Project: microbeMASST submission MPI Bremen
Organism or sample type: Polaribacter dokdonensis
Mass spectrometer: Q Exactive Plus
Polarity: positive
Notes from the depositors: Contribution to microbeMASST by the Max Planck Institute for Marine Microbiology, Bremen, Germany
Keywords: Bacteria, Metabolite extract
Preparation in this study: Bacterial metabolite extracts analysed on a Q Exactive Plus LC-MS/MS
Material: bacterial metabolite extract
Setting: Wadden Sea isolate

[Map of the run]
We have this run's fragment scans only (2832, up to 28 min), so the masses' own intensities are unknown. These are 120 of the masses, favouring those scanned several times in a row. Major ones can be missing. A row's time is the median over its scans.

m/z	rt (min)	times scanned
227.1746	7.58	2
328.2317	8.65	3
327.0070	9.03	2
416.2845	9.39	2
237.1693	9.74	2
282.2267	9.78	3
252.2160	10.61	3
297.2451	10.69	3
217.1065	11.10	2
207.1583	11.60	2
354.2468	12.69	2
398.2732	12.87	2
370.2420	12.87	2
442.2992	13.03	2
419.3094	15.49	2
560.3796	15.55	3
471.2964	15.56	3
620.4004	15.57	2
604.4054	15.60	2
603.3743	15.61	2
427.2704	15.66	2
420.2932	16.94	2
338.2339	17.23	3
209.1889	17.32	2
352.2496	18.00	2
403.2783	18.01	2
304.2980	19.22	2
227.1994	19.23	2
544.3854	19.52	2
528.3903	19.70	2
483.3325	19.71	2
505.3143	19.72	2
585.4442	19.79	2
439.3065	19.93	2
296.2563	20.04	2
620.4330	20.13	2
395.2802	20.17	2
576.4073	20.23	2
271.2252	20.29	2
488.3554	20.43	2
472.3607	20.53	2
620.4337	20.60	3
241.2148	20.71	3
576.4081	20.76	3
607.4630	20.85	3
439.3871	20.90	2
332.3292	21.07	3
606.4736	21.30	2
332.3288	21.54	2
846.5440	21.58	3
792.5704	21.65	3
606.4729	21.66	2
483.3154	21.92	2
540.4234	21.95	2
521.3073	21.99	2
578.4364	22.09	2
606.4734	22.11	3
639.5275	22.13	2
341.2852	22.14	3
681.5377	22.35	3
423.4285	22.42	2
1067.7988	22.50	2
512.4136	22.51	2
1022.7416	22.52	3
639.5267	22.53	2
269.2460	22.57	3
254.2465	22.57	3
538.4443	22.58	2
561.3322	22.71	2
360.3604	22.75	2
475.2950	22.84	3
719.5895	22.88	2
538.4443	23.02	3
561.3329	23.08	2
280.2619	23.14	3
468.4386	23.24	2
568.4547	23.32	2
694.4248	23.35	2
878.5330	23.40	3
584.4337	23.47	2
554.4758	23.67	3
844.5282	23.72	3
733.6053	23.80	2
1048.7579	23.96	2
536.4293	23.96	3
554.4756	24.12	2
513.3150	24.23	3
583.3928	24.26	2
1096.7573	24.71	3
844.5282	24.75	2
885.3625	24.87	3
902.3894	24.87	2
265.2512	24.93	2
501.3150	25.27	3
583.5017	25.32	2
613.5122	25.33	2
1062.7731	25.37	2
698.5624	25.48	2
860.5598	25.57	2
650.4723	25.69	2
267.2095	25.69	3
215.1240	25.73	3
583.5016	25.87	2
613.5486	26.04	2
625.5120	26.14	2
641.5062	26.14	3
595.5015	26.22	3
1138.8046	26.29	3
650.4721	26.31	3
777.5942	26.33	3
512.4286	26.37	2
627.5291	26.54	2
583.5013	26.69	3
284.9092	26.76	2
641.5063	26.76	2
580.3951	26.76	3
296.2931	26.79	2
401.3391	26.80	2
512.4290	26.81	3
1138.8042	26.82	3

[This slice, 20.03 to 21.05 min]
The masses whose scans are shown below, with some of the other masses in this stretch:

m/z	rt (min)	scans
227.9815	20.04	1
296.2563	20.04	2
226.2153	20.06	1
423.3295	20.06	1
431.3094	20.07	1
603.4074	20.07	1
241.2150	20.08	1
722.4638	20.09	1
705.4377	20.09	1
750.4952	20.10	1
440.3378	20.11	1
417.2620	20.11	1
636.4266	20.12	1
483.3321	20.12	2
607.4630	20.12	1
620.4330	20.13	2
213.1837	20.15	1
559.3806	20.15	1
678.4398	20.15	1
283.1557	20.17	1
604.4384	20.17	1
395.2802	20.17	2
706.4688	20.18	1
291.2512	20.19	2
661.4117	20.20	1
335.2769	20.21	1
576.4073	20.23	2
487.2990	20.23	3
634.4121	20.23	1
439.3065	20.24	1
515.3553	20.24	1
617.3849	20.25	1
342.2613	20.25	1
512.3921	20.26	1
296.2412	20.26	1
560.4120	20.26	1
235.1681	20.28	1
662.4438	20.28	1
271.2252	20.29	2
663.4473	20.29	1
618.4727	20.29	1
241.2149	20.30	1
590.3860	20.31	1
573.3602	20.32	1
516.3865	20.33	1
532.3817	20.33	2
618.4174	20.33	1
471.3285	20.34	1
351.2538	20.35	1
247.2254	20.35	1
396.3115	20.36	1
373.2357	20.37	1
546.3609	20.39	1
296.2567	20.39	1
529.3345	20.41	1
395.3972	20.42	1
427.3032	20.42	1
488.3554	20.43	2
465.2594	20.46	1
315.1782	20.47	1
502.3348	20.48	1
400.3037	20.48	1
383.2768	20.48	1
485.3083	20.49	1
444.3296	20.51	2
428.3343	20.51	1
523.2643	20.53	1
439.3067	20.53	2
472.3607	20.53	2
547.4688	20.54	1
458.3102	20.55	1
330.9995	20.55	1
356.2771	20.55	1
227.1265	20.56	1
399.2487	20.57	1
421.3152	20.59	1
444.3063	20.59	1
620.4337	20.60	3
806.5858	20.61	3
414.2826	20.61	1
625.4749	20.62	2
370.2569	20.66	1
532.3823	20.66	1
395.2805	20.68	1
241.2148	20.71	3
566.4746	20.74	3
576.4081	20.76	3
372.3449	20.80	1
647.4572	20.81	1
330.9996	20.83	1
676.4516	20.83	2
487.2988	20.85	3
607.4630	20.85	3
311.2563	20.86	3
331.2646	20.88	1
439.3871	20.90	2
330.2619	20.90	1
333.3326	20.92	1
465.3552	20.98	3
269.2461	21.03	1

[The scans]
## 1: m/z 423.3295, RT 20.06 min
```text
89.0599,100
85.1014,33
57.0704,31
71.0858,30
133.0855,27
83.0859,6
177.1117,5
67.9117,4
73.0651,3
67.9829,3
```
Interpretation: Tentatively CCCCCCCCCCOCCOCCOCCOCCOCCOCCO or a related isomer (C22H46O7, [M+H]+). (p = 0.60). Class: Organooxygen compounds.
Peak assignments:
- 57.0704: C4H9+
- 71.0858: C5H11+
- 83.0859: C6H11+
- 85.1014: C6H13+
- 89.0599: C4H9O2+
- 133.0855: C6H13O3+
- 177.1117: C8H17O4+

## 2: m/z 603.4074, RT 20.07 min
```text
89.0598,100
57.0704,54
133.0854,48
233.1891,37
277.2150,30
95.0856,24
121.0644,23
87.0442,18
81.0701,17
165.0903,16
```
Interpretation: Tentative composition C32H59O10+. (p = 0.77).
Peak assignments:
- 57.0704: C4H9+
- 81.0701: C6H9+
- 87.0442: C4H7O2+
- 89.0598: C4H9O2+
- 95.0856: C7H11+
- 121.0644: C8H9O+
- 133.0854: C6H13O3+
- 165.0903: C10H13O2+
- 233.1891: C16H25O+
- 277.2150: C18H29O2+

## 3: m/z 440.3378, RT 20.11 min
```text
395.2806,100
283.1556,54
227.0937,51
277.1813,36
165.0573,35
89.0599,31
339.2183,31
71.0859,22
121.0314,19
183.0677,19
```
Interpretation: Small ions: 89.0599 C4H9O2+, 71.0859 C5H11+. Commonly read as 89.0599 (polyethylene glycol unit), though other structures fit.

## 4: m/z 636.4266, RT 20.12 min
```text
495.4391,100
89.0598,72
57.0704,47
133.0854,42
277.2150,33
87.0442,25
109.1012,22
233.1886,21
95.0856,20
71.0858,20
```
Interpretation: Small ions: 109.1012 C8H13+, 95.0856 C7H11+, 89.0598 C4H9O2+, 87.0442 C4H7O2+, 71.0858 C5H11+, 57.0704 C4H9+. Commonly read as 89.0598 (polyethylene glycol unit), though other structures fit. Candidate ion formulas, none certain: C32H62NO11+ 0.32.

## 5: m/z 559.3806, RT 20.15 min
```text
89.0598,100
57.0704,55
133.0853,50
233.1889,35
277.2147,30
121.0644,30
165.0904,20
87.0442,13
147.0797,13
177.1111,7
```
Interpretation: Likely Anapoe-X-114, CC(C)(C)CC(C)(C)c1ccc(OCCOCCOCCOCCOCCOCCOCCOCCO)cc1 (C30H54O9, [M+H]+). (p = 0.70). Class: Benzene and substituted derivatives.
Peak assignments:
- 57.0704: C4H9+
- 87.0442: C4H7O2+
- 89.0598: C4H9O2+
- 121.0644: C8H9O+
- 133.0853: C6H13O3+
- 147.0797: C10H11O+
- 165.0904: C10H13O2+
- 177.1111: C8H17O4+
- 233.1889: C16H25O+
Possible structures for C30H54O9 [M+H]+ (probability):
- Anapoe-X-114, CC(C)(C)CC(C)(C)c1ccc(OCCOCCOCCOCCOCCOCCOCCOCCO)cc1 0.70
- other 0.30

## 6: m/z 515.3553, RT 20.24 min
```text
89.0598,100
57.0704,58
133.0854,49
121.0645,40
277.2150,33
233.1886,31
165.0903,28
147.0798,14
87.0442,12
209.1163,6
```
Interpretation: Likely CC(C)(C)CC(C)(C)c1ccc(OCCOCCOCCOCCOCCOCCOCCO)cc1 (C28H50O8, [M+H]+). (p = 0.72). Class: Benzene and substituted derivatives.
Peak assignments:
- 57.0704: C4H9+
- 87.0442: C4H7O2+
- 121.0645: C8H9O+
- 147.0798: C10H11O+
- 165.0903: C10H13O2+
- 209.1163: C12H17O3+
- 277.2150: C18H29O2+
Possible structures for C28H50O8 [M+H]+ (probability):
- CC(C)(C)CC(C)(C)c1ccc(OCCOCCOCCOCCOCCOCCOCCO)cc1 0.72
- other 0.28

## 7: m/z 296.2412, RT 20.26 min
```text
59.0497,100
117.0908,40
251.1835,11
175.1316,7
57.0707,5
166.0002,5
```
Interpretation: Ion C14H34NO5+, likely [M+NH4]+ of C14H30O5; structure open. (p = 0.71).
Peak assignments:
- 57.0707: C4H9+
- 59.0497: C3H7O+
- 117.0908: C6H13O2+
Possible structures for C14H30O5 [M+NH4]+ (probability):
- CCOCC(C)OCC(C)OCC(C)OCC(C)O 0.27
- 2-[2-[2-(2-ethoxypropoxy)propoxy]propoxy]propan-1-ol, CCOC(C)COC(C)COC(C)COC(C)CO 0.08
- CCOCCCOCCCOCCCOCCCO (in silico) 0.03
- other 0.62

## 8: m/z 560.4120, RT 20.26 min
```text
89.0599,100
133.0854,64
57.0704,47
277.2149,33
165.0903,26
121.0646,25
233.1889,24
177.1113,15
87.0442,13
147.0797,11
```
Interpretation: [M+NH4]+ of C30H54O8; best candidate, uncertain: CCOCCOCCOCCOCCOCCOCCOCCOc1ccc(C(C)(C)CC(C)(C)C)cc1. (p = 0.55). Class: Benzene and substituted derivatives.
Peak assignments:
- 57.0704: C4H9+
- 87.0442: C4H7O2+
- 121.0646: C8H9O+
- 147.0797: C10H11O+
- 165.0903: C10H13O2+
- 233.1889: C16H25O+
- 277.2149: C18H29O2+
Possible structures for C30H54O8 [M+NH4]+ (probability):
- CCOCCOCCOCCOCCOCCOCCOCCOc1ccc(C(C)(C)CC(C)(C)C)cc1 0.55
- other 0.45

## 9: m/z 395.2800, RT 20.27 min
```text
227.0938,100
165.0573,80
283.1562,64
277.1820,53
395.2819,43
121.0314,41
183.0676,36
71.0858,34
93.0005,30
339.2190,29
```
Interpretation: Precursor loses C4H8 to 339.2190. Small ions: 71.0858 C5H11+. Candidate ion formulas, none certain: C20H43O5S+ 0.20.

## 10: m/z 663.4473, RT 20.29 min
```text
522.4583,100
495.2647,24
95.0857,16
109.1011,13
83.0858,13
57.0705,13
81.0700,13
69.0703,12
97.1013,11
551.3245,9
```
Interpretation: Composition C42H64O4P+; not identified further. (p = 0.98).
Peak assignments:
- 57.0705: C4H9+
- 69.0703: C5H9+
- 81.0700: C6H9+
- 83.0858: C6H11+
- 95.0857: C7H11+
- 97.1013: C7H13+
- 109.1011: C8H13+
- 495.2647: C30H40O4P+

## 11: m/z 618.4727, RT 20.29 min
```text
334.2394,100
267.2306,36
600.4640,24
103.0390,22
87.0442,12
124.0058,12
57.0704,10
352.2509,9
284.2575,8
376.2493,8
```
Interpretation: Ion C34H68NO6S+, likely [M+H]+ of C34H67NO6S; structure open. (p = 0.91). Class: Fatty Acyls.
Peak assignments:
- 57.0704: C4H9+
- 87.0442: C4H7O2+
- 103.0390: C4H7O3+
- 124.0058: C2H6NO3S+
- 267.2306: C17H31O2+
- 284.2575: C17H34NO2+
- 334.2394: C17H36NO3S+
- 352.2509: C17H38NO4S+
- 600.4640: C34H66NO5S+ (loss of H2O)
Possible structures for C34H67NO6S [M+H]+ (probability):
- CC(C)CCCCCCCCCCCC(=O)CC(=O)NC(CS(=O)(=O)O)C(O)CCCCCCCCCCCC(C)C (in silico) 0.10
- other 0.90

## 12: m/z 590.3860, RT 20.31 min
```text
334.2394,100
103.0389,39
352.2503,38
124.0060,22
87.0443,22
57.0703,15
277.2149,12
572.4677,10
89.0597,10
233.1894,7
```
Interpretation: Tentative composition C30H56NO10+. A better scan would help confirm this.

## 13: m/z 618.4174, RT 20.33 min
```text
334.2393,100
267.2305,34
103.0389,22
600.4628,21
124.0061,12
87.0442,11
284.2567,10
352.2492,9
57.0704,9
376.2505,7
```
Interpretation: Composition C32H60NO10+; not identified further. A better scan would help confirm this.

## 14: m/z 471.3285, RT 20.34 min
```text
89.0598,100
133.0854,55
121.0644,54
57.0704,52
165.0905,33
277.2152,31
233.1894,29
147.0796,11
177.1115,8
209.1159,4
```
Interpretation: Likely CC(C)(C)CC(C)(C)c1ccc(OCCOCCOCCOCCOCCOCCO)cc1 (C26H46O7, [M+H]+). (p = 0.77). Class: Benzene and substituted derivatives.
Peak assignments:
- 57.0704: C4H9+
- 121.0644: C8H9O+
- 147.0796: C10H11O+
- 165.0905: C10H13O2+
- 233.1894: C16H25O+
- 277.2152: C18H29O2+
Possible structures for C26H46O7 [M+H]+ (probability):
- CC(C)(C)CC(C)(C)c1ccc(OCCOCCOCCOCCOCCOCCO)cc1 0.77
- other 0.23

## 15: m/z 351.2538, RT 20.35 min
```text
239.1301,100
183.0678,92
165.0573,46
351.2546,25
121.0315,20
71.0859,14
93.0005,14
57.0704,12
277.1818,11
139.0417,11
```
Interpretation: Candidate ion formulas, none certain: C18H39O4S+ 0.84. Top candidate: [M+H]+ of C18H38O4S. Under C18H39O4S+: assigned ions: 277.1818 C14H29O3S+, 239.1301 C10H23O4S+, 183.0678 C6H15O4S+, 165.0573 C6H13O3S+, 139.0417 C4H11O3S+, 121.0315 C4H9O2S+, 93.0005 C2H5O2S+, 71.0859 C5H11+, 57.0704 C4H9+.

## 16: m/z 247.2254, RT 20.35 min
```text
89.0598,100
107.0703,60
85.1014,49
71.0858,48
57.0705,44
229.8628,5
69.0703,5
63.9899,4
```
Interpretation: Tentatively 2-(2-decoxyethoxy)ethanol, CCCCCCCCCCOCCOCCO or a related isomer (C14H30O3, [M+H]+). (p = 0.69). Class: Organooxygen compounds.
Peak assignments:
- 57.0705: C4H9+
- 69.0703: C5H9+
- 71.0858: C5H11+
- 85.1014: C6H13+
- 107.0703: C4H11O3+

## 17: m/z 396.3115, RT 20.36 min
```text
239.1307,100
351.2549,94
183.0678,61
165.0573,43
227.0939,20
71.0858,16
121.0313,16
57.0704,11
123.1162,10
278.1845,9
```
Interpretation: Precursor loses C2H7N to 351.2549. Small ions: 123.1162 C9H15+, 71.0858 C5H11+, 57.0704 C4H9+.

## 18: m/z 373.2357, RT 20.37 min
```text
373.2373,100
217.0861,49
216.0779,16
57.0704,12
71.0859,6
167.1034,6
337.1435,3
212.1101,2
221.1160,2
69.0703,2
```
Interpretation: Candidate ion formulas, none certain: C23H33O4+ 0.87. Under C23H33O4+: assigned ions: 217.0861 C13H13O3+, 71.0859 C5H11+, 57.0704 C4H9+.

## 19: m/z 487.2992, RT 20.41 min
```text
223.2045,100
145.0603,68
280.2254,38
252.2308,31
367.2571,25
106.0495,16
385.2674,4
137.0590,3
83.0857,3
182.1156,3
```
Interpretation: Ion C24H43N2O8+, likely [M+H]+ of C24H42N2O8; structure open. (p = 0.82).
Peak assignments:
- 106.0495: C3H8NO3+
- 145.0603: C5H9N2O3+
- 223.2045: C15H27O+

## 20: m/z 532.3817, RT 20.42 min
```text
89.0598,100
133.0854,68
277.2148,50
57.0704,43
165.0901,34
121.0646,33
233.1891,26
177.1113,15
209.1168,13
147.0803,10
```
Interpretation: Appears at about the same time as scan 6, and together they fit one molecule, C28H50O8, as [M+H]+ there and [M+NH4]+ here. Likely CC(C)(C)CC(C)(C)c1ccc(OCCOCCOCCOCCOCCOCCOCCO)cc1 (C28H50O8, [M+NH4]+). (p = 0.78). Class: Benzene and substituted derivatives.
Peak assignments:
- 57.0704: C4H9+
- 121.0646: C8H9O+
- 147.0803: C10H11O+
- 165.0901: C10H13O2+
- 209.1168: C12H17O3+
- 233.1891: C16H25O+
Possible structures for C28H50O8 [M+NH4]+ (probability):
- CC(C)(C)CC(C)(C)c1ccc(OCCOCCOCCOCCOCCOCCOCCO)cc1 0.78
- other 0.22

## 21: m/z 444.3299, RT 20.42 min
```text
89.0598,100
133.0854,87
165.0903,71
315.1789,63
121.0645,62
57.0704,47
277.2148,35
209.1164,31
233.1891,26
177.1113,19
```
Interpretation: Likely CC(C)(C)CC(C)(C)c1ccc(OCCOCCOCCOCCOCCO)cc1 (C24H42O6, [M+NH4]+). (p = 0.77). Class: Benzene and substituted derivatives.
Peak assignments:
- 57.0704: C4H9+
- 121.0645: C8H9O+
- 165.0903: C10H13O2+
- 209.1164: C12H17O3+
- 233.1891: C16H25O+
- 315.1789: C16H27O6+
Possible structures for C24H42O6 [M+NH4]+ (probability):
- CC(C)(C)CC(C)(C)c1ccc(OCCOCCOCCOCCOCCO)cc1 0.77
- other 0.23

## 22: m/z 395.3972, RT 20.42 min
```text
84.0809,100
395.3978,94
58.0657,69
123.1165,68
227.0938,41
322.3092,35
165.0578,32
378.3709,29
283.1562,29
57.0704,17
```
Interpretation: Tentatively N-(2,2,6,6-tetramethylpiperidin-4-yl)hexadecanamide, CCCCCCCCCCCCCCCC(=O)NC1CC(C)(C)NC(C)(C)C1 or a related isomer (C25H50N2O, [M+H]+). (p = 0.52).
Peak assignments:
- 57.0704: C4H9+
- 58.0657: C3H8N+
- 84.0809: C5H10N+
- 123.1165: C9H15+
- 322.3092: C21H40NO+ (loss of C4H11N)
- 395.3978: C25H51N2O+ (precursor)

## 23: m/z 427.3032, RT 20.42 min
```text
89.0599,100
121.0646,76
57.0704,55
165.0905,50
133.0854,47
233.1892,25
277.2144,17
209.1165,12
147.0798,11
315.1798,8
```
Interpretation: [M+H]+ of C24H42O6; best candidate, uncertain: CC(C)(C)CC(C)(C)c1ccc(OCCOCCOCCOCCOCCO)cc1. (p = 0.69).
Peak assignments:
- 57.0704: C4H9+
- 121.0646: C8H9O+
- 147.0798: C10H11O+
- 165.0905: C10H13O2+
- 209.1165: C12H17O3+
- 233.1892: C16H25O+
- 315.1798: C16H27O6+
Possible structures for C24H42O6 [M+H]+ (probability):
- CC(C)(C)CC(C)(C)c1ccc(OCCOCCOCCOCCOCCO)cc1 0.69
- other 0.31

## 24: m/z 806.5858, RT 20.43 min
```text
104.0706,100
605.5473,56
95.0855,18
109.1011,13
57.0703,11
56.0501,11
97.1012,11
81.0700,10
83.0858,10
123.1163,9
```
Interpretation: A weak lead: PS 37:0, C43H84NO10P, [M+H]+. (p = 0.54).
Peak assignments:
- 56.0501: C3H6N+
- 57.0703: C4H9+
- 81.0700: C6H9+
- 83.0858: C6H11+
- 95.0855: C7H11+
- 97.1012: C7H13+
- 104.0706: C4H10NO2+
- 109.1011: C8H13+
- 123.1163: C9H15+
- 605.5473: C39H73O4+

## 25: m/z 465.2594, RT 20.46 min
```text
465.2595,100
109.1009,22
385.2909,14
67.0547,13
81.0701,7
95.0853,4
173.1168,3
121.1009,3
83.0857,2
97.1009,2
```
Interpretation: Elutes with scan 21, and together they fit one molecule, C24H42O6, as [M+NH4]+ there and [M+K]+ here. [M+K]+ of C24H42O6; best candidate, uncertain: CC(C)(C)CC(C)(C)c1ccc(OCCOCCOCCOCCOCCO)cc1. This ion alone may not settle the call. (p = 0.66).
Peak assignments:
- 67.0547: C5H7+
- 81.0701: C6H9+
- 83.0857: C6H11+
- 95.0853: C7H11+
- 97.1009: C7H13+
- 109.1009: C8H13+
- 121.1009: C9H13+
- 173.1168: C9H17O3+
- 465.2595: C24H42KO6+ (precursor)

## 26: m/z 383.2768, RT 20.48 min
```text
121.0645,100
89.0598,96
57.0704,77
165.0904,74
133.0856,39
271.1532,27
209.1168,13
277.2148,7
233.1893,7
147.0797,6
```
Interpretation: Likely Triton X-45(n=4), CC(C)(C)CC(C)(C)c1ccc(OCCOCCOCCOCCO)cc1 (C22H38O5, [M+H]+). (p = 0.76). Class: Benzene and substituted derivatives.
Peak assignments:
- 57.0704: C4H9+
- 121.0645: C8H9O+
- 147.0797: C10H11O+
- 165.0904: C10H13O2+
- 209.1168: C12H17O3+
- 233.1893: C16H25O+
- 271.1532: C14H23O5+
- 277.2148: C18H29O2+
Possible structures for C22H38O5 [M+H]+ (probability):
- Triton X-45(n=4), CC(C)(C)CC(C)(C)c1ccc(OCCOCCOCCOCCO)cc1 0.76
- other 0.24

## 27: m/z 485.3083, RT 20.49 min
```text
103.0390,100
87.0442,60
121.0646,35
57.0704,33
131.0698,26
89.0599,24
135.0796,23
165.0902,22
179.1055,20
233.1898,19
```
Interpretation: Tentatively CCCCCCCCc1ccc(OCCOCCOCCOCCOCCOCC(=O)O)cc1 or a related isomer (C26H44O8, [M+H]+). (p = 0.51).
Peak assignments:
- 57.0704: C4H9+
- 87.0442: C4H7O2+
- 89.0599: C4H9O2+
- 103.0390: C4H7O3+
- 121.0646: C8H9O+
- 131.0698: C6H11O3+
- 135.0796: C9H11O+
- 165.0902: C10H13O2+
- 179.1055: C11H15O2+
- 233.1898: C16H25O+

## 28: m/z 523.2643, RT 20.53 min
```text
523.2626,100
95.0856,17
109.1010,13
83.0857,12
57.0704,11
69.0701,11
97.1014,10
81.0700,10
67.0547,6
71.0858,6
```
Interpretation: Elutes with scan 27, and the two masses fit one molecule, C26H44O8, as [M+H]+ there and [M+K]+ here. Going by this scan only: Small ions: 109.1010 C8H13+, 97.1014 C7H13+, 95.0856 C7H11+, 83.0857 C6H11+, 81.0700 C6H9+, 71.0858 C5H11+, 69.0701 C5H9+, 67.0547 C5H7+, 57.0704 C4H9+. Candidate ion formulas, none certain: C29H40NaO7+ 0.24; C31H39O7+ 0.14.

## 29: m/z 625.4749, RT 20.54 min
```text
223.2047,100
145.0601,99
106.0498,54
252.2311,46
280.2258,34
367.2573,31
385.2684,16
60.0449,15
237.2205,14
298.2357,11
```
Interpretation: Ion C35H65N2O7+, likely [M+H]+ of C35H64N2O7; structure open. (p = 0.99). Class: Carboxylic acids and derivatives.
Peak assignments:
- 60.0449: C2H6NO+
- 106.0498: C3H8NO3+
- 145.0601: C5H9N2O3+
- 223.2047: C15H27O+
- 237.2205: C16H29O+
- 252.2311: C16H30NO+
- 280.2258: C17H30NO2+
- 367.2573: C20H35N2O4+
- 385.2684: C20H37N2O5+
Possible structures for C35H64N2O7 [M+H]+ (probability):
- CC(C)CCCCCCCC=CCCC(=O)OC(CCCCCCCCCC(C)C)CC(=O)NCC(=O)NC(CO)C(=O)O (in silico) 0.06
- CCCCCC=CCCCCCCCC(=O)OC(CCCCCCC)CCCCCCC(=O)NCC(=O)NC(CO)C(=O)O 0.05
- other 0.89

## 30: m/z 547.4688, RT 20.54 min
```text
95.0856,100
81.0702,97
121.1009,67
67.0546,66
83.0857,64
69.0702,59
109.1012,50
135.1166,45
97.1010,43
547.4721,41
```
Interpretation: Tentative composition C35H63O4+.
Peak assignments:
- 67.0546: C5H7+
- 69.0702: C5H9+
- 81.0702: C6H9+
- 83.0857: C6H11+
- 95.0856: C7H11+
- 97.1010: C7H13+
- 109.1012: C8H13+
- 121.1009: C9H13+
- 135.1166: C10H15+
- 547.4721: C35H63O4+ (precursor)

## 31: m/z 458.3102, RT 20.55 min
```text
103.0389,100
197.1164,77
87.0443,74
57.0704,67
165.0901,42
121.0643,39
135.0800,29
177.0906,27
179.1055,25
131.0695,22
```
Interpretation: Ion C24H44NO7+, likely [M+NH4]+ of C24H40O7; structure open. (p = 0.78).
Peak assignments:
- 57.0704: C4H9+
- 87.0443: C4H7O2+
- 103.0389: C4H7O3+
- 121.0643: C8H9O+
- 131.0695: C6H11O3+
- 135.0800: C9H11O+
- 165.0901: C10H13O2+
- 177.0906: C11H13O2+
- 179.1055: C11H15O2+
- 197.1164: C11H17O3+
Possible structures for C24H40O7 [M+NH4]+ (probability):
- CC(C)(C)CC(C)(C)c1ccc(OCCOCCOCCOCCOCC(=O)O)cc1 (in silico) 0.09
- CCCCCC(C)(C)c1ccc(OCCOCCOCCOCCOCC(=O)O)cc1 0.07
- other 0.84

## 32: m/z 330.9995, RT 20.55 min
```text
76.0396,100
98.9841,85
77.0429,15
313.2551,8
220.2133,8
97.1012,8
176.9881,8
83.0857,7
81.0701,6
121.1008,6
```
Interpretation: Small ions: 121.1008 C9H13+, 97.1012 C7H13+, 83.0857 C6H11+, 81.0701 C6H9+, 76.0396 C2H6NO2+.

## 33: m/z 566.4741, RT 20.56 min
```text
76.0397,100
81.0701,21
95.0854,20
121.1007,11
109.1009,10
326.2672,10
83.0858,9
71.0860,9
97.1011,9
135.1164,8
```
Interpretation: Ion C34H64NO5+, likely [M+H]+ of C34H63NO5; structure open. (p = 0.97).
Peak assignments:
- 71.0860: C5H11+
- 76.0397: C2H6NO2+
- 81.0701: C6H9+
- 83.0858: C6H11+
- 95.0854: C7H11+
- 97.1011: C7H13+
- 109.1009: C8H13+
- 121.1007: C9H13+
- 135.1164: C10H15+
Possible structures for C34H63NO5 [M+H]+ (probability):
- CC(C)CCCCCCCC=CCCC(=O)OC(CCCCCCCCCCCC(C)C)CC(=O)NCC(=O)O 0.21
- CCCCCC=CCCCCCCCC(=O)OC(CCCCCCCC)CCCCCCCC(=O)NCC(=O)O 0.07
- 2-[8-[(Z)-hexadec-9-enoyl]oxyhexadecanoylamino]acetic acid, CCCCCCC=CCCCCCCCC(=O)OC(CCCCCCCC)CCCCCCC(=O)NCC(=O)O 0.03
- other 0.69

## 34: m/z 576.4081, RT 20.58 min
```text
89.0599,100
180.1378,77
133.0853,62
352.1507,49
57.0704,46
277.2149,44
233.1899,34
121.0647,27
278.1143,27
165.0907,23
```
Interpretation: Tentative composition C30H58NO9+. (p = 0.78).
Peak assignments:
- 57.0704: C4H9+
- 89.0599: C4H9O2+
- 121.0647: C8H9O+
- 133.0853: C6H13O3+
- 165.0907: C10H13O2+
- 180.1378: C11H18NO+
- 233.1899: C16H25O+
- 277.2149: C18H29O2+
- 278.1143: C15H18O5+•

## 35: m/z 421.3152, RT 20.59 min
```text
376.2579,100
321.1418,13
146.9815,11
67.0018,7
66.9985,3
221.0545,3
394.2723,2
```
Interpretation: Candidate ion formulas, none certain: C23H41N4O3+ 0.12.

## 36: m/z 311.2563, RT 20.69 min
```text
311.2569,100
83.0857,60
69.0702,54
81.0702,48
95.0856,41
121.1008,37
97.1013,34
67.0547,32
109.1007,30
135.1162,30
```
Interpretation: A weak lead: MG 16:1, C19H36O4, [M+H-H2O]+. (p = 0.53).
Peak assignments:
- 67.0547: C5H7+
- 69.0702: C5H9+
- 81.0702: C6H9+
- 83.0857: C6H11+
- 95.0856: C7H11+
- 97.1013: C7H13+
- 109.1007: C8H13+
- 121.1008: C9H13+
- 135.1162: C10H15+
- 311.2569: C19H35O3+ (precursor)

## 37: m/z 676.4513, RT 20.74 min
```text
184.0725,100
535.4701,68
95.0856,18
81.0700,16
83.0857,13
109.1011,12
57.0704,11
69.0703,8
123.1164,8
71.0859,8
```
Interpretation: Candidate ion formulas, none certain: C35H67NO9P+ 0.62. Under C35H67NO9P+: peaks explained: 535.4701 C34H63O4+, 184.0725 C5H15NO4P+, 123.1164 C9H15+, 109.1011 C8H13+, 95.0856 C7H11+, 83.0857 C6H11+, 81.0700 C6H9+, 71.0859 C5H11+, 69.0703 C5H9+, 57.0704 C4H9+.

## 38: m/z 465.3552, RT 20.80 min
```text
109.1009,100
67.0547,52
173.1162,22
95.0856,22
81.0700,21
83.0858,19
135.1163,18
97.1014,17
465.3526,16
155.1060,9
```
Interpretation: Candidate ion formulas, none certain: C28H49O5+ 0.87. Top candidate: [M+H]+ of C28H48O5. Under C28H49O5+: assigned ions: 173.1162 C9H17O3+, 155.1060 C9H15O2+, 135.1163 C10H15+, 109.1009 C8H13+, 97.1014 C7H13+, 95.0856 C7H11+, 83.0858 C6H11+, 81.0700 C6H9+, 67.0547 C5H7+.

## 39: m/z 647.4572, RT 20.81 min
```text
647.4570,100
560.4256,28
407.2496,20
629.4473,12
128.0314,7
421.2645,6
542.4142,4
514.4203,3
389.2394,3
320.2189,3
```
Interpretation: Ion C35H64N2NaO7+, likely [M+Na]+ of C35H64N2O7; structure open. (p = 0.99). Class: Carboxylic acids and derivatives.
Peak assignments:
- 128.0314: C3H7NNaO3+
- 320.2189: C17H31NNaO3+
- 389.2394: C20H34N2NaO4+
- 407.2496: C20H36N2NaO5+
- 629.4473: C35H62N2NaO6+ (loss of H2O)
- 647.4570: C35H64N2NaO7+ (precursor)
Possible structures for C35H64N2O7 [M+Na]+ (probability):
- CCCCC=CCCCCCCCC(=O)OC(CCCCCCCC)CCCCCCC(=O)NCC(=O)NC(CO)C(=O)O 0.18
- CC(C)CCCCCCCC=CCCC(=O)OC(CCCCCCCCCC(C)C)CC(=O)NCC(=O)NC(CO)C(=O)O (in silico) 0.09
- CCCCCC=CCCCCCCCC(=O)OC(CCCCCCC)CCCCCCC(=O)NCC(=O)NC(CO)C(=O)O 0.05
- other 0.68

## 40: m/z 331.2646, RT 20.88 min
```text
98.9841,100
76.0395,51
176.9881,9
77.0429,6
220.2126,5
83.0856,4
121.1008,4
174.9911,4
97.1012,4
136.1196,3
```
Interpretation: Tentative composition C18H36NO4+. What was isolated is the M+1 isotope of that ion.

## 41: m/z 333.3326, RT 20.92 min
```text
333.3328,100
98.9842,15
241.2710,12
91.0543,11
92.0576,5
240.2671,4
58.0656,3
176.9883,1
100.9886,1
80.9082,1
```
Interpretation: Composition C23H42N+; not identified further. What was isolated is the M+1 isotope of that ion.

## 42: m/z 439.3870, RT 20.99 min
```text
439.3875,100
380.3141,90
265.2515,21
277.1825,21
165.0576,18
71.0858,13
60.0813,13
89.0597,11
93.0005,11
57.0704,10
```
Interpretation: Tentative composition C26H51N2O3+. This ion alone may not settle the call. (p = 0.58).
Peak assignments:
- 57.0704: C4H9+
- 60.0813: C3H10N+
- 71.0858: C5H11+
- 265.2515: C18H33O+
- 380.3141: C23H42NO3+ (loss of C3H9N)
- 439.3875: C26H51N2O3+ (precursor)

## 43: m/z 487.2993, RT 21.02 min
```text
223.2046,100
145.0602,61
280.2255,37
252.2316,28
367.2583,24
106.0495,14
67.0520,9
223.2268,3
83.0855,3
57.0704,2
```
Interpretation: Ion C24H43N2O8+, likely [M+H]+ of C24H42N2O8; structure open. (p = 0.81).
Peak assignments:
- 106.0495: C3H8NO3+
- 145.0602: C5H9N2O3+
- 223.2046: C15H27O+
- 252.2316: C16H30NO+
- 367.2583: C20H35N2O4+

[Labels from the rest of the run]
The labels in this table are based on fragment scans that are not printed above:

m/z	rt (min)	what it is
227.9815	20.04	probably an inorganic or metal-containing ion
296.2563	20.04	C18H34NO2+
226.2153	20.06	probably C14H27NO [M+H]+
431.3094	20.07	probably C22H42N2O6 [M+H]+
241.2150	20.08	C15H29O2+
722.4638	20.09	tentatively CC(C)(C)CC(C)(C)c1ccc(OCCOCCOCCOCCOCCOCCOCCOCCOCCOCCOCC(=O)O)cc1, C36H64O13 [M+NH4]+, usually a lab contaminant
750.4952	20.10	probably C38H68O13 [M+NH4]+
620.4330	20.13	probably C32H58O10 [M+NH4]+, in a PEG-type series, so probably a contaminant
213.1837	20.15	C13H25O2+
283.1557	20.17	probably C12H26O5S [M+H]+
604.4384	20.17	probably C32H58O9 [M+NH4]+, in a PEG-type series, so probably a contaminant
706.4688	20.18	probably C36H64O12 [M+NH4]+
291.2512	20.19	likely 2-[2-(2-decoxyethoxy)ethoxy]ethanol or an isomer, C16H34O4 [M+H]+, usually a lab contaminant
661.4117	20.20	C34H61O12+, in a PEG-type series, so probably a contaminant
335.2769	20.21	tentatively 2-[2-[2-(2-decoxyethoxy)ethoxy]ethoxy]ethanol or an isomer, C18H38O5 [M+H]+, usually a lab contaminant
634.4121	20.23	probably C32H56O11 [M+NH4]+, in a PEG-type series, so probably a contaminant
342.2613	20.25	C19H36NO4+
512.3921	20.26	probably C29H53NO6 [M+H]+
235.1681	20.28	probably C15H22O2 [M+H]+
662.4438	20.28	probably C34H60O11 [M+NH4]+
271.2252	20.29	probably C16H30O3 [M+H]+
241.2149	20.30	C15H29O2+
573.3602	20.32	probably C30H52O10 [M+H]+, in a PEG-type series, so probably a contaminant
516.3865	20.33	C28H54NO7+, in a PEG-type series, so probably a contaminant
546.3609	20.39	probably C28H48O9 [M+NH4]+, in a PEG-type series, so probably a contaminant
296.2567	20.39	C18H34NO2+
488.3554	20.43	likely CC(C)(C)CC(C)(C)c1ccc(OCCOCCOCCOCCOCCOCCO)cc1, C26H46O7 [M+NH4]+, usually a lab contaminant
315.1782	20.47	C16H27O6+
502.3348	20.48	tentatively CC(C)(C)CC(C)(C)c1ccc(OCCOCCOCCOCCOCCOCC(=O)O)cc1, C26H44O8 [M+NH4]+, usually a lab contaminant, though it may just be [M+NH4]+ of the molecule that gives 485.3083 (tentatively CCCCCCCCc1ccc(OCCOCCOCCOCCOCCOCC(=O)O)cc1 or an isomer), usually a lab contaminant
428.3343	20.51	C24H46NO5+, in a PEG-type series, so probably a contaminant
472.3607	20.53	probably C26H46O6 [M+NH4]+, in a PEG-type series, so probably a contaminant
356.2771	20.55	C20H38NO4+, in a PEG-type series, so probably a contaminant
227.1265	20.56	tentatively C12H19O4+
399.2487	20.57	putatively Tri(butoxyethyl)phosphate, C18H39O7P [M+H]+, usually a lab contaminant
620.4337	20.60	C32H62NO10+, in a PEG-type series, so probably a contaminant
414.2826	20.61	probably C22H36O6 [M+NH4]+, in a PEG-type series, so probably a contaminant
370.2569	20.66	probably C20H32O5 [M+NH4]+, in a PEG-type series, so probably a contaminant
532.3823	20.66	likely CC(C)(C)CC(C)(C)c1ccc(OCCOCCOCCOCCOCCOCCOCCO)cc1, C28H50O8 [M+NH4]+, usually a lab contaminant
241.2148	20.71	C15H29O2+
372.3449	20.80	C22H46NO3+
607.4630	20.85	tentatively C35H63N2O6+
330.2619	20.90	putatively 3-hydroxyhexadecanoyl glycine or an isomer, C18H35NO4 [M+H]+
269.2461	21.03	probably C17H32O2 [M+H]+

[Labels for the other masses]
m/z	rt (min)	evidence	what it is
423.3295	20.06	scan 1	tentatively CCCCCCCCCCOCCOCCOCCOCCOCCOCCO or an isomer, C22H46O7 [M+H]+, usually a lab contaminant
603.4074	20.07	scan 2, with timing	probably [M+H]+ of the molecule that gives 620.4330 (C32H58O10), in a PEG-type series, so probably a contaminant
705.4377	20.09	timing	probably [M+H]+ of the molecule that gives 722.4638 (C36H64O13), usually a lab contaminant
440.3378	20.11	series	probably an ethoxylated polymer, in a series with steps of C2H4O
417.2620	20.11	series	probably an ethoxylated polymer, in a series with steps of C2H4O
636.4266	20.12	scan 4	no label
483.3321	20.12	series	probably an ethoxylated polymer, in a series with steps of C2H4O
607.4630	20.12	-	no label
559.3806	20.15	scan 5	likely Anapoe-X-114, C30H54O9 [M+H]+, usually a lab contaminant
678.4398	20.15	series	probably an ethoxylated polymer, in a series with steps of C2H4O
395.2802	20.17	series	probably an ethoxylated polymer, in a series with steps of C2H4O
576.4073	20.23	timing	probably [M+NH4]+ of the molecule that gives 559.3806 (likely Anapoe-X-114), usually a lab contaminant
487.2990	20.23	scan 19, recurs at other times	probably C24H42N2O8 [M+H]+ (perhaps background, or a peak's tail)
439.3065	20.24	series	probably an ethoxylated polymer, in a series with steps of C2H4O
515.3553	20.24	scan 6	likely CC(C)(C)CC(C)(C)c1ccc(OCCOCCOCCOCCOCCOCCOCCO)cc1, C28H50O8 [M+H]+, usually a lab contaminant
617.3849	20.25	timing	probably [M+H]+ of the molecule that gives 634.4121 (C32H56O11), in a PEG-type series, so probably a contaminant
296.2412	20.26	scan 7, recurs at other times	probably C14H30O5 [M+NH4]+ (perhaps background, or a peak's tail)
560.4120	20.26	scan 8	tentatively CCOCCOCCOCCOCCOCCOCCOCCOc1ccc(C(C)(C)CC(C)(C)C)cc1, C30H54O8 [M+NH4]+, usually a lab contaminant
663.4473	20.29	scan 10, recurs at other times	C42H64O4P+ (perhaps background, or a peak's tail)
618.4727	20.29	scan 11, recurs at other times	probably C34H67NO6S [M+H]+ (perhaps background, or a peak's tail)
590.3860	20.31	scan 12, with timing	probably [M+NH4]+ of the molecule that gives 573.3602 (C30H52O10), in a PEG-type series, so probably a contaminant
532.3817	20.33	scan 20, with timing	probably [M+NH4]+ of the molecule that gives 515.3553 (C28H50O8), usually a lab contaminant
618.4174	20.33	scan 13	probably C32H60NO10+
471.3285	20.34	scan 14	likely CC(C)(C)CC(C)(C)c1ccc(OCCOCCOCCOCCOCCOCCO)cc1, C26H46O7 [M+H]+, usually a lab contaminant
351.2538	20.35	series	probably an ethoxylated polymer, in a series with steps of C2H4O
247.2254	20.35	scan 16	tentatively 2-(2-decoxyethoxy)ethanol or an isomer, C14H30O3 [M+H]+, usually a lab contaminant
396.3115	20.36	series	probably an ethoxylated polymer, in a series with steps of C2H4O
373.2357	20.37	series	probably an ethoxylated polymer, in a series with steps of C2H4O
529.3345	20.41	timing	probably [M+H]+ of the molecule that gives 546.3609 (C28H48O9), in a PEG-type series, so probably a contaminant
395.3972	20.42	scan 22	tentatively N-(2,2,6,6-tetramethylpiperidin-4-yl)hexadecanamide or an isomer, C25H50N2O [M+H]+, usually a lab contaminant
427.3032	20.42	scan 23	tentatively CC(C)(C)CC(C)(C)c1ccc(OCCOCCOCCOCCOCCO)cc1, C24H42O6 [M+H]+, usually a lab contaminant
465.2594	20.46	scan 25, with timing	probably [M+K]+ of the molecule that gives 444.3296 (likely CC(C)(C)CC(C)(C)c1ccc(OCCOCCOCCOCCOCCO)cc1), usually a lab contaminant
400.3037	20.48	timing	probably [M+NH4]+ of the molecule that gives 383.2768 (likely Triton X-45(n=4)), usually a lab contaminant
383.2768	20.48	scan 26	likely Triton X-45(n=4), C22H38O5 [M+H]+, usually a lab contaminant
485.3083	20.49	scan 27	tentatively CCCCCCCCc1ccc(OCCOCCOCCOCCOCCOCC(=O)O)cc1 or an isomer, C26H44O8 [M+H]+, usually a lab contaminant
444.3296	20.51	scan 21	likely CC(C)(C)CC(C)(C)c1ccc(OCCOCCOCCOCCOCCO)cc1, C24H42O6 [M+NH4]+, usually a lab contaminant
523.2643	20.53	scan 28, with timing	probably [M+K]+ of the molecule that gives 485.3083 (tentatively CCCCCCCCc1ccc(OCCOCCOCCOCCOCCOCC(=O)O)cc1 or an isomer), usually a lab contaminant
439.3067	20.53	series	probably an ethoxylated polymer, in a series with steps of C2H4O
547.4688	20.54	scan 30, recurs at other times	tentatively C35H63O4+ (perhaps background, or a peak's tail)
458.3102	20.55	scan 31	probably C24H40O7 [M+NH4]+, in a PEG-type series, so probably a contaminant
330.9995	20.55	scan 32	no label
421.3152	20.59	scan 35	no label
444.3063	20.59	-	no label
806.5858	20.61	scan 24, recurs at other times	tentatively PS 37:0, C43H84NO10P [M+H]+ (perhaps background, or a peak's tail)
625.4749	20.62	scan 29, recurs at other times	probably C35H64N2O7 [M+H]+ (perhaps background, or a peak's tail)
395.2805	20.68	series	probably an ethoxylated polymer, in a series with steps of C2H4O
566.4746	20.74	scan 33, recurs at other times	probably C34H63NO5 [M+H]+ (perhaps background, or a peak's tail)
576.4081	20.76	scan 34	tentatively C30H58NO9+, in a PEG-type series, so probably a contaminant
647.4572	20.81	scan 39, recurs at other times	probably C35H64N2O7 [M+Na]+ (perhaps background, or a peak's tail)
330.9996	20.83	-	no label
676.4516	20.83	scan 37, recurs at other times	no label (perhaps background, or a peak's tail)
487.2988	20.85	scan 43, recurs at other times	probably C24H42N2O8 [M+H]+ (perhaps background, or a peak's tail)
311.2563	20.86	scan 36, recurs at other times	tentatively MG 16:1, C19H36O4 [M+H-H2O]+ (perhaps background, or a peak's tail)
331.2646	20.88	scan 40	perhaps an isotope peak of C18H36NO4+
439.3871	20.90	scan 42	tentatively C26H51N2O3+
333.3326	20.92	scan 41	perhaps an isotope peak of C23H42N+
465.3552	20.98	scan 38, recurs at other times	no label (perhaps background, or a peak's tail)

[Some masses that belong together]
- At 20.09 min, 2 masses probably come from one molecule, tentatively CC(C)(C)CC(C)(C)c1ccc(OCCOCCOCCOCCOCCOCCOCCOCCOCCOCCOCC(=O)O)cc1 (C36H64O13), usually a lab contaminant: 722.4638 [M+NH4]+ and 705.4377 [M+H]+.
- At 20.13 min, 2 masses probably come from one molecule, C32H58O10, in a PEG-type series, so probably a contaminant: 620.4330 [M+NH4]+ and 603.4074 [M+H]+.
- At 20.15 min, 2 masses probably come from one molecule, likely Anapoe-X-114 (C30H54O9), usually a lab contaminant: 559.3806 [M+H]+ and 576.4073 [M+NH4]+.
- At 20.23 min, 2 masses probably come from one molecule, C32H56O11, in a PEG-type series, so probably a contaminant: 634.4121 [M+NH4]+ and 617.3849 [M+H]+.
- At 20.24 min, 2 masses probably come from one molecule, likely CC(C)(C)CC(C)(C)c1ccc(OCCOCCOCCOCCOCCOCCOCCO)cc1 (C28H50O8), usually a lab contaminant: 515.3553 [M+H]+ and 532.3817 [M+NH4]+.
- At 20.32 min, 2 masses probably come from one molecule, C30H52O10, in a PEG-type series, so probably a contaminant: 573.3602 [M+H]+ and 590.3860 [M+NH4]+.
- At 20.39 min, 2 masses probably come from one molecule, C28H48O9, in a PEG-type series, so probably a contaminant: 546.3609 [M+NH4]+ and 529.3345 [M+H]+.
- At 20.48 min, 2 masses probably come from one molecule, likely Triton X-45(n=4) (C22H38O5), usually a lab contaminant: 383.2768 [M+H]+ and 400.3037 [M+NH4]+.
- At 20.49 min, 2 masses probably come from one molecule, tentatively CCCCCCCCc1ccc(OCCOCCOCCOCCOCCOCC(=O)O)cc1 or an isomer (C26H44O8), usually a lab contaminant: 485.3083 [M+H]+ and 523.2643 [M+K]+.
- At 20.51 min, 2 masses probably come from one molecule, likely CC(C)(C)CC(C)(C)c1ccc(OCCOCCOCCOCCOCCO)cc1 (C24H42O6), usually a lab contaminant: 444.3296 [M+NH4]+ and 465.2594 [M+K]+.